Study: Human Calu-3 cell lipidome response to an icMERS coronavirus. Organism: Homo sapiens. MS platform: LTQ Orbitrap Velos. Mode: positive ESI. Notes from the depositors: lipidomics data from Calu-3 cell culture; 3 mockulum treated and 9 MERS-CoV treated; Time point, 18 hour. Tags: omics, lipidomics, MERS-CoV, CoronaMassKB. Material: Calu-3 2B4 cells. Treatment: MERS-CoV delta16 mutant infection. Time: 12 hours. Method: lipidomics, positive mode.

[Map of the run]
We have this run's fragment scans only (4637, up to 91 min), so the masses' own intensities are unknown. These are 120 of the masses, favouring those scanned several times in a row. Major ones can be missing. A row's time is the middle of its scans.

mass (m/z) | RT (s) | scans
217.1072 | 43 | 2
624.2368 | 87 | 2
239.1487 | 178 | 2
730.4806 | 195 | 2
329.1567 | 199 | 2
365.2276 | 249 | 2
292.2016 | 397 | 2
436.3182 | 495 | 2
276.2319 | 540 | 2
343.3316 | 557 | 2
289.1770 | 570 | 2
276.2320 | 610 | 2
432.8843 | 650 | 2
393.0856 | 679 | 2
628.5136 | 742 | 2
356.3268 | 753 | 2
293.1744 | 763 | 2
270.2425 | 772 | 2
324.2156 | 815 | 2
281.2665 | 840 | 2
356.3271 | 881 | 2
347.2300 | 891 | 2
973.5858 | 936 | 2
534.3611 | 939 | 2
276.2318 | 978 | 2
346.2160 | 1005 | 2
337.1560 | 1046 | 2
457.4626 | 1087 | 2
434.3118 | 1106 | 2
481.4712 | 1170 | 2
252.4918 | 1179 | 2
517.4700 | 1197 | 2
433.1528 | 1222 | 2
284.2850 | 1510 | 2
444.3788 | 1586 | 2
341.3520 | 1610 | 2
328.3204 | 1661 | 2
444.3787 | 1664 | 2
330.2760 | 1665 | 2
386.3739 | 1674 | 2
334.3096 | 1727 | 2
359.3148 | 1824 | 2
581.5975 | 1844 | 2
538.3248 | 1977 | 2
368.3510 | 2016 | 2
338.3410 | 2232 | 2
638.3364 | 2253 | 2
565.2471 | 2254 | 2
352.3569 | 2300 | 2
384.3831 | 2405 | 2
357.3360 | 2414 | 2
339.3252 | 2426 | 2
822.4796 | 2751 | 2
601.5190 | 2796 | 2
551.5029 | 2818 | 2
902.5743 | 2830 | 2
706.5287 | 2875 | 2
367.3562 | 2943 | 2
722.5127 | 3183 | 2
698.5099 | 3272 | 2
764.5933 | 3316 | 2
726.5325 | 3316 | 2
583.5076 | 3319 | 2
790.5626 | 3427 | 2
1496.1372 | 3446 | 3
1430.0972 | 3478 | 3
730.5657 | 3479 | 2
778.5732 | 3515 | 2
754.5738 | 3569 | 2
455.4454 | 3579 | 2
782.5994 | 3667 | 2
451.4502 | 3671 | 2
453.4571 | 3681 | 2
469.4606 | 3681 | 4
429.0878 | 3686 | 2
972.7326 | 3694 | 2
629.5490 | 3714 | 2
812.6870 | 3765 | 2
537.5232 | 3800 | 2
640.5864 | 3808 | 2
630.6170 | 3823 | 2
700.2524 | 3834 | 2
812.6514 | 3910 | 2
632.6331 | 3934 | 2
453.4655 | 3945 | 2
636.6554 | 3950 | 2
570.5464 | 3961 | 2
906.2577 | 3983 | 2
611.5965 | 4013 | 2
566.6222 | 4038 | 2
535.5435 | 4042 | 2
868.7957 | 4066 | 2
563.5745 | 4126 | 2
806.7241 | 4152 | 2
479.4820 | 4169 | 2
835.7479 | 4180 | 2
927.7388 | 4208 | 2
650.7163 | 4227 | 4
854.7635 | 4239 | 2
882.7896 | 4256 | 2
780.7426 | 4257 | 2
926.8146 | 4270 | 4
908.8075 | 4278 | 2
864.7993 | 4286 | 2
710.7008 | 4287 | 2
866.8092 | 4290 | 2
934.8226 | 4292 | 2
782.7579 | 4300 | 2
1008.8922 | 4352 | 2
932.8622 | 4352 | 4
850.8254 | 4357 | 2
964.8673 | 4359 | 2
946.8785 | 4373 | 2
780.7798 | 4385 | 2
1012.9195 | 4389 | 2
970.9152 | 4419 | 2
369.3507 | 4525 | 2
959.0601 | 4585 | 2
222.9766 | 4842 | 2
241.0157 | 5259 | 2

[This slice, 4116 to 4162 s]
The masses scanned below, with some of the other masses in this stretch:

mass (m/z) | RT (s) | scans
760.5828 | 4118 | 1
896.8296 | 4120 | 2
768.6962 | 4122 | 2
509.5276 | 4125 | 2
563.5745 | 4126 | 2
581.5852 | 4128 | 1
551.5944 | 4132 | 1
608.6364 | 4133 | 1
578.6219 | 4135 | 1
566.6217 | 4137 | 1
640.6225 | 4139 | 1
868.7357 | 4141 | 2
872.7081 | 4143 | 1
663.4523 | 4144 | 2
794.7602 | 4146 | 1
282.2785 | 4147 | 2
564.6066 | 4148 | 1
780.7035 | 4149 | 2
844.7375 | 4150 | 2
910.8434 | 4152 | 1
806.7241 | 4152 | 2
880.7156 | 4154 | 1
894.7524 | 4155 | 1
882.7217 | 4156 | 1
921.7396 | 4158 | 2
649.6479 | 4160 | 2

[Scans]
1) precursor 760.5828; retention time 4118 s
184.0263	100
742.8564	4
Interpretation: Ion formula C42H83NO8P+; adduct and structure open. A better scan would help confirm this. Much of the strong signal is not assigned to this ion.

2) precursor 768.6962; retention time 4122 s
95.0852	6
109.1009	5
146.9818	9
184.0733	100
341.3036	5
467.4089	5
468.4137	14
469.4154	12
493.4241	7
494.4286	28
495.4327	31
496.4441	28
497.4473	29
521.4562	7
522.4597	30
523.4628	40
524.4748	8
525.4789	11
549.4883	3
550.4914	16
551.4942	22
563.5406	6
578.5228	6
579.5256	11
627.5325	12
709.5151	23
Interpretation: Small ions: 109.1009 C8H13+, 95.0852 C7H11+. No formula scored well. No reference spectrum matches.

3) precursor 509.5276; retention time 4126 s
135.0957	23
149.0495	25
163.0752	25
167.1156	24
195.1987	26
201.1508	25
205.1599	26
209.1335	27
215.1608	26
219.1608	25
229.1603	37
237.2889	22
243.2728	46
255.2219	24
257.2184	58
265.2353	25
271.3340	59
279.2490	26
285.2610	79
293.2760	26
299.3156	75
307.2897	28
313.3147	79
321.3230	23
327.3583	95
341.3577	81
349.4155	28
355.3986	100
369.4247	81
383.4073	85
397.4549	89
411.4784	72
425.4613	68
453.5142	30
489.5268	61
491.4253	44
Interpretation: Ion formula probably C34H69O2+. A better scan would help confirm this. Much of the strong signal is not assigned to this ion.

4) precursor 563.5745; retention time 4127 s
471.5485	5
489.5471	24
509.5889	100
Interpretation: Likely inorganic or metal-containing ion. (p = 0.80)

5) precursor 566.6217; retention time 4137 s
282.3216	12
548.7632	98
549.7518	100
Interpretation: Ion formula probably C38H80NO+. A better scan would help confirm this.

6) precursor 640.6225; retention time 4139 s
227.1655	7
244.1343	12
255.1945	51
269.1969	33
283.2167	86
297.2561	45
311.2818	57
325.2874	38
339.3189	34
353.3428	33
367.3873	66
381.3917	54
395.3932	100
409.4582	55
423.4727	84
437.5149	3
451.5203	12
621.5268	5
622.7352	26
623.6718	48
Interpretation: Ion formula probably C40H82NO4+.

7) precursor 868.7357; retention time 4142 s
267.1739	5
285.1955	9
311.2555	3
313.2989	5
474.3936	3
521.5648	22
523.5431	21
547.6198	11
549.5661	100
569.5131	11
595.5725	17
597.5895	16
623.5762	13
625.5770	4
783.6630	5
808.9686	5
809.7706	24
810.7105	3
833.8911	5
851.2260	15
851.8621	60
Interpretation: Ion formula probably C55H98NO6+. A better scan would help confirm this.

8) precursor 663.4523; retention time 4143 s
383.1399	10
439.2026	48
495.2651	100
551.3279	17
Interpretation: Likely Tris(2,4-di-tert-butylphenyl)phosphate, CC(C)(C)c1ccc(OP(=O)(Oc2ccc(C(C)(C)C)cc2C(C)(C)C)Oc2ccc(C(C)(C)C)cc2C(C)(C)C)c(C(C)(C)C)c1 or a close isomer (C42H63O4P, [M+H]+). (p = 0.83).
Chance of each structure for C42H63O4P [M+H]+:
Tris(2,4-di-tert-butylphenyl)phosphate, CC(C)(C)c1ccc(OP(=O)(Oc2ccc(C(C)(C)C)cc2C(C)(C)C)Oc2ccc(C(C)(C)C)cc2C(C)(C)C)c(C(C)(C)C)c1: 0.43
tris(3,5-ditert-butylphenyl) phosphate, CC(C)(C)c1cc(OP(=O)(Oc2cc(C(C)(C)C)cc(C(C)(C)C)c2)Oc2cc(C(C)(C)C)cc(C(C)(C)C)c2)cc(C(C)(C)C)c1: 0.03
other: 0.54
Peak assignments:
m/z 383.1399 C22H24O4P+
m/z 439.2026 C26H32O4P+
m/z 495.2651 C30H40O4P+
m/z 551.3279 C34H48O4P+

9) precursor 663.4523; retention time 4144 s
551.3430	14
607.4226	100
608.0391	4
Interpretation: Ion formula C42H64O4P+; adduct and structure open. A better scan would help confirm this.

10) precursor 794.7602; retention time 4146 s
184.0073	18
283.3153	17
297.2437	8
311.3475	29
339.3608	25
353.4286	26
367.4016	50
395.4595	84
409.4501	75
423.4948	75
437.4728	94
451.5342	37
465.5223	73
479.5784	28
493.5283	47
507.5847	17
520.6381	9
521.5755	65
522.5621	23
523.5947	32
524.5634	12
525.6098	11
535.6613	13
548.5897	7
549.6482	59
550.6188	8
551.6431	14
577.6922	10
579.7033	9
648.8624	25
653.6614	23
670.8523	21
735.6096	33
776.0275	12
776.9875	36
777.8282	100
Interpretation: Ion formula probably C50H100NO5+. A better scan would help confirm this.

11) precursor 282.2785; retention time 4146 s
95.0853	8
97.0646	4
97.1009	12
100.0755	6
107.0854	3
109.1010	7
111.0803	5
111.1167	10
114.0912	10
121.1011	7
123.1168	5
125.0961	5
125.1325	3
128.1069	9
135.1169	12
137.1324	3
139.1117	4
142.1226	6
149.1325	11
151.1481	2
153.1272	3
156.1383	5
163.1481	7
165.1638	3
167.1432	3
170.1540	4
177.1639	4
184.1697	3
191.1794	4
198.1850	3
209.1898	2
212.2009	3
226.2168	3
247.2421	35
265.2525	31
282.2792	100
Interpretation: Tentatively the lipid FA 18:1 amide (C18H35NO, [M+H]+). (p = 0.61).
Peak assignments:
m/z 95.0853 C7H11+
m/z 97.0646 C6H9O+
m/z 97.1009 C7H13+
m/z 100.0755 C5H10NO+
m/z 107.0854 C8H11+
m/z 109.1010 C8H13+
m/z 111.0803 C7H11O+
m/z 111.1167 C8H15+
m/z 114.0912 C6H12NO+
m/z 121.1011 C9H13+
m/z 123.1168 C9H15+
m/z 125.0961 C8H13O+
m/z 125.1325 C9H17+
m/z 128.1069 C7H14NO+
m/z 135.1169 C10H15+
m/z 137.1324 C10H17+
m/z 139.1117 C9H15O+
m/z 142.1226 C8H16NO+
m/z 149.1325 C11H17+
m/z 151.1481 C11H19+
m/z 153.1272 C10H17O+
m/z 156.1383 C9H18NO+
m/z 165.1638 C12H21+
m/z 167.1432 C11H19O+
m/z 170.1540 C10H20NO+
m/z 184.1697 C11H22NO+ loss of C7H14
m/z 198.1850 C12H24NO+ loss of C6H12
m/z 209.1898 C14H25O+ loss of C4H11N
m/z 212.2009 C13H26NO+ loss of C5H10
m/z 226.2168 C14H28NO+ loss of C4H8
m/z 247.2421 C18H31+ loss of H2O + NH3
m/z 265.2525 C18H33O+ loss of NH3
m/z 282.2792 precursor

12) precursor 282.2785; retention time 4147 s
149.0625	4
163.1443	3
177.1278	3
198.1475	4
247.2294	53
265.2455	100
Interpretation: Ion formula C18H36NO+; adduct and structure open. A better scan would help confirm this. Much of the strong signal is not assigned to this ion.

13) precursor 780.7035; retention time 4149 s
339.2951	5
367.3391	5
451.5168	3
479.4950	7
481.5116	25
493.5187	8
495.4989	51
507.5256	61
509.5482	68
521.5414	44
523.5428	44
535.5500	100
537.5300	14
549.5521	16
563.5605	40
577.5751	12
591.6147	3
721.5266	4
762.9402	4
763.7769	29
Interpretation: Ion formula probably C48H94NO6+. A better scan would help confirm this.

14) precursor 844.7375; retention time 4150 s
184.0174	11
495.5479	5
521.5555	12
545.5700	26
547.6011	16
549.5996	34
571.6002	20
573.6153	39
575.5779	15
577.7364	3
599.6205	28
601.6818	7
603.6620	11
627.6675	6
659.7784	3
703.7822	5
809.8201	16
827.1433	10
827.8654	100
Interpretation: Ion formula probably C53H98NO6+.

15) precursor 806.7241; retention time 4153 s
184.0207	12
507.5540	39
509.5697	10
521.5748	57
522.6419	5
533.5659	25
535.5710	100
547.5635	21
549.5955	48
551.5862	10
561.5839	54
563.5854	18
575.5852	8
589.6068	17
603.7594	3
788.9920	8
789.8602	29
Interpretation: Ion formula C50H96NO6+; adduct and structure open. A better scan would help confirm this.

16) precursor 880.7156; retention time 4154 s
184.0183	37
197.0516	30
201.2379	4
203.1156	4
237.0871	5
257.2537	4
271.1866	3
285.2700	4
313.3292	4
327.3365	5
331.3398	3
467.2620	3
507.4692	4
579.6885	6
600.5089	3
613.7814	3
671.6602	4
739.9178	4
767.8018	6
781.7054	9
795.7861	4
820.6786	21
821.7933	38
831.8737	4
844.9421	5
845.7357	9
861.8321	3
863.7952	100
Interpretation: Ion formula probably C50H100NNaO7P+. A better scan would help confirm this. Much of the strong signal is not assigned to this ion.

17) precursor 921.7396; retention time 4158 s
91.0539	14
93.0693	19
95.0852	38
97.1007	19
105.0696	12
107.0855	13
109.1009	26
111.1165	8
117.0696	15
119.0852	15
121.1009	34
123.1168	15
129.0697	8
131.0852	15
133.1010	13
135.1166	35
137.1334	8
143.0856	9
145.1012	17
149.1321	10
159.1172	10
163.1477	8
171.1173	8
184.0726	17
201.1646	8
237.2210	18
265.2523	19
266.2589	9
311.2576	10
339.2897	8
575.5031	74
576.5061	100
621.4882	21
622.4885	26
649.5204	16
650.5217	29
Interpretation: Small ions: 171.1173 C13H15+, 163.1477 C12H19+, 159.1172 C12H15+, 149.1321 C11H17+, 145.1012 C11H13+, 143.0856 C11H11+, 135.1166 C10H15+, 133.1010 C10H13+, 131.0852 C10H11+, 129.0697 C10H9+, 123.1168 C9H15+, 121.1009 C9H13+, 119.0852 C9H11+, 117.0696 C9H9+, 111.1165 C8H15+, 109.1009 C8H13+, 107.0855 C8H11+, 105.0696 C8H9+, 97.1007 C7H13+, 95.0852 C7H11+, 93.0693 C7H9+, 91.0539 C7H7+. No formula scored well. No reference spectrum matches.

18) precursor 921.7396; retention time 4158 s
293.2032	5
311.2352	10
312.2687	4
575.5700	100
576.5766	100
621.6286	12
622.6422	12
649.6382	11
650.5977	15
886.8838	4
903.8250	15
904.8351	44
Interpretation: Ion formula probably C54H102N2O7P+. Another ion of the same compound would help confirm this. (p = 0.54).
Peak assignments:
m/z 311.2352 C15H36O4P+
m/z 621.6286 C40H81N2O2+
m/z 649.6382 C45H81N2+

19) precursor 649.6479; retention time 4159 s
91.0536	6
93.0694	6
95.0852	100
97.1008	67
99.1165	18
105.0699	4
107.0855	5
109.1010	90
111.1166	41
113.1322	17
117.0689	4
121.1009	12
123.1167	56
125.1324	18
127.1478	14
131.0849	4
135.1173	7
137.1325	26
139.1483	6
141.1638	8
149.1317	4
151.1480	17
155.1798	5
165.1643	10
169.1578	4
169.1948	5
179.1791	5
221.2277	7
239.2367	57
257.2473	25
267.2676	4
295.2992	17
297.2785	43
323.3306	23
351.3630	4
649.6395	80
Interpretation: Candidate ion formulas, none certain: C43H85O3+, score 0.89. Top candidate: [M+H]+ of C43H84O3. Assuming C43H85O3+: assigned ions: 323.3306 C22H43O+, 297.2785 C19H37O2+, 295.2992 C20H39O+, 267.2676 C18H35O+, 257.2473 C16H33O2+, 239.2367 C16H31O+, 179.1791 C13H23+, 169.1948 C12H25+, 165.1643 C12H21+, 155.1798 C11H23+, 151.1480 C11H19+, 149.1317 C11H17+, 141.1638 C10H21+, 139.1483 C10H19+, 137.1325 C10H17+, 135.1173 C10H15+, 131.0849 C10H11+, 127.1478 C9H19+, 125.1324 C9H17+, 123.1167 C9H15+, 121.1009 C9H13+, 117.0689 C9H9+, 113.1322 C8H17+, 111.1166 C8H15+, 109.1010 C8H13+, 107.0855 C8H11+, 99.1165 C7H15+, 97.1008 C7H13+, 95.0852 C7H11+, 93.0694 C7H9+, 91.0536 C7H7+. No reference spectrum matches.

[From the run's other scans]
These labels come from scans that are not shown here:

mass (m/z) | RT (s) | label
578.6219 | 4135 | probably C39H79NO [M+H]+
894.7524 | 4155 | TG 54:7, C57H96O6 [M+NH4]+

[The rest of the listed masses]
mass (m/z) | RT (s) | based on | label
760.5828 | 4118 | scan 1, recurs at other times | probably C42H83NO8P+ (the spectrum may be mixed) (perhaps background, or a peak's tail)
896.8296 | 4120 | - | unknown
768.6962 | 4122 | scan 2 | unknown
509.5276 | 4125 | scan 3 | tentatively C34H69O2+ (the spectrum may be mixed)
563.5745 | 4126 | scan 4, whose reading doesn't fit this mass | unknown
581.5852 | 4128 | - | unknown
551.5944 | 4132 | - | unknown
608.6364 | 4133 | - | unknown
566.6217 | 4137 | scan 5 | tentatively C38H80NO+
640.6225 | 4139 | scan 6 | tentatively C40H82NO4+
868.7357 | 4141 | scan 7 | tentatively C55H98NO6+
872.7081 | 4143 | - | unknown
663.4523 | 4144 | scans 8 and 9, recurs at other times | likely Tris(2,4-di-tert-butylphenyl)phosphate or an isomer, C42H63O4P [M+H]+, usually a lab contaminant (perhaps background, or a peak's tail)
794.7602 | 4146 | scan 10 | tentatively C50H100NO5+
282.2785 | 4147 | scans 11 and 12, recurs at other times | tentatively FA 18:1 amide, C18H35NO [M+H]+, usually a lab contaminant (perhaps background, or a peak's tail)
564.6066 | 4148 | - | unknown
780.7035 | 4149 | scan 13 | tentatively C48H94NO6+
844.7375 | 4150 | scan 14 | tentatively C53H98NO6+
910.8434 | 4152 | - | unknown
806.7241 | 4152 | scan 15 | probably C50H96NO6+
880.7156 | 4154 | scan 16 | tentatively C50H100NNaO7P+ (the spectrum may be mixed)
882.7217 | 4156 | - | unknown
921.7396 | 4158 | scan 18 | tentatively C54H102N2O7P+
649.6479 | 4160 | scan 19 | unknown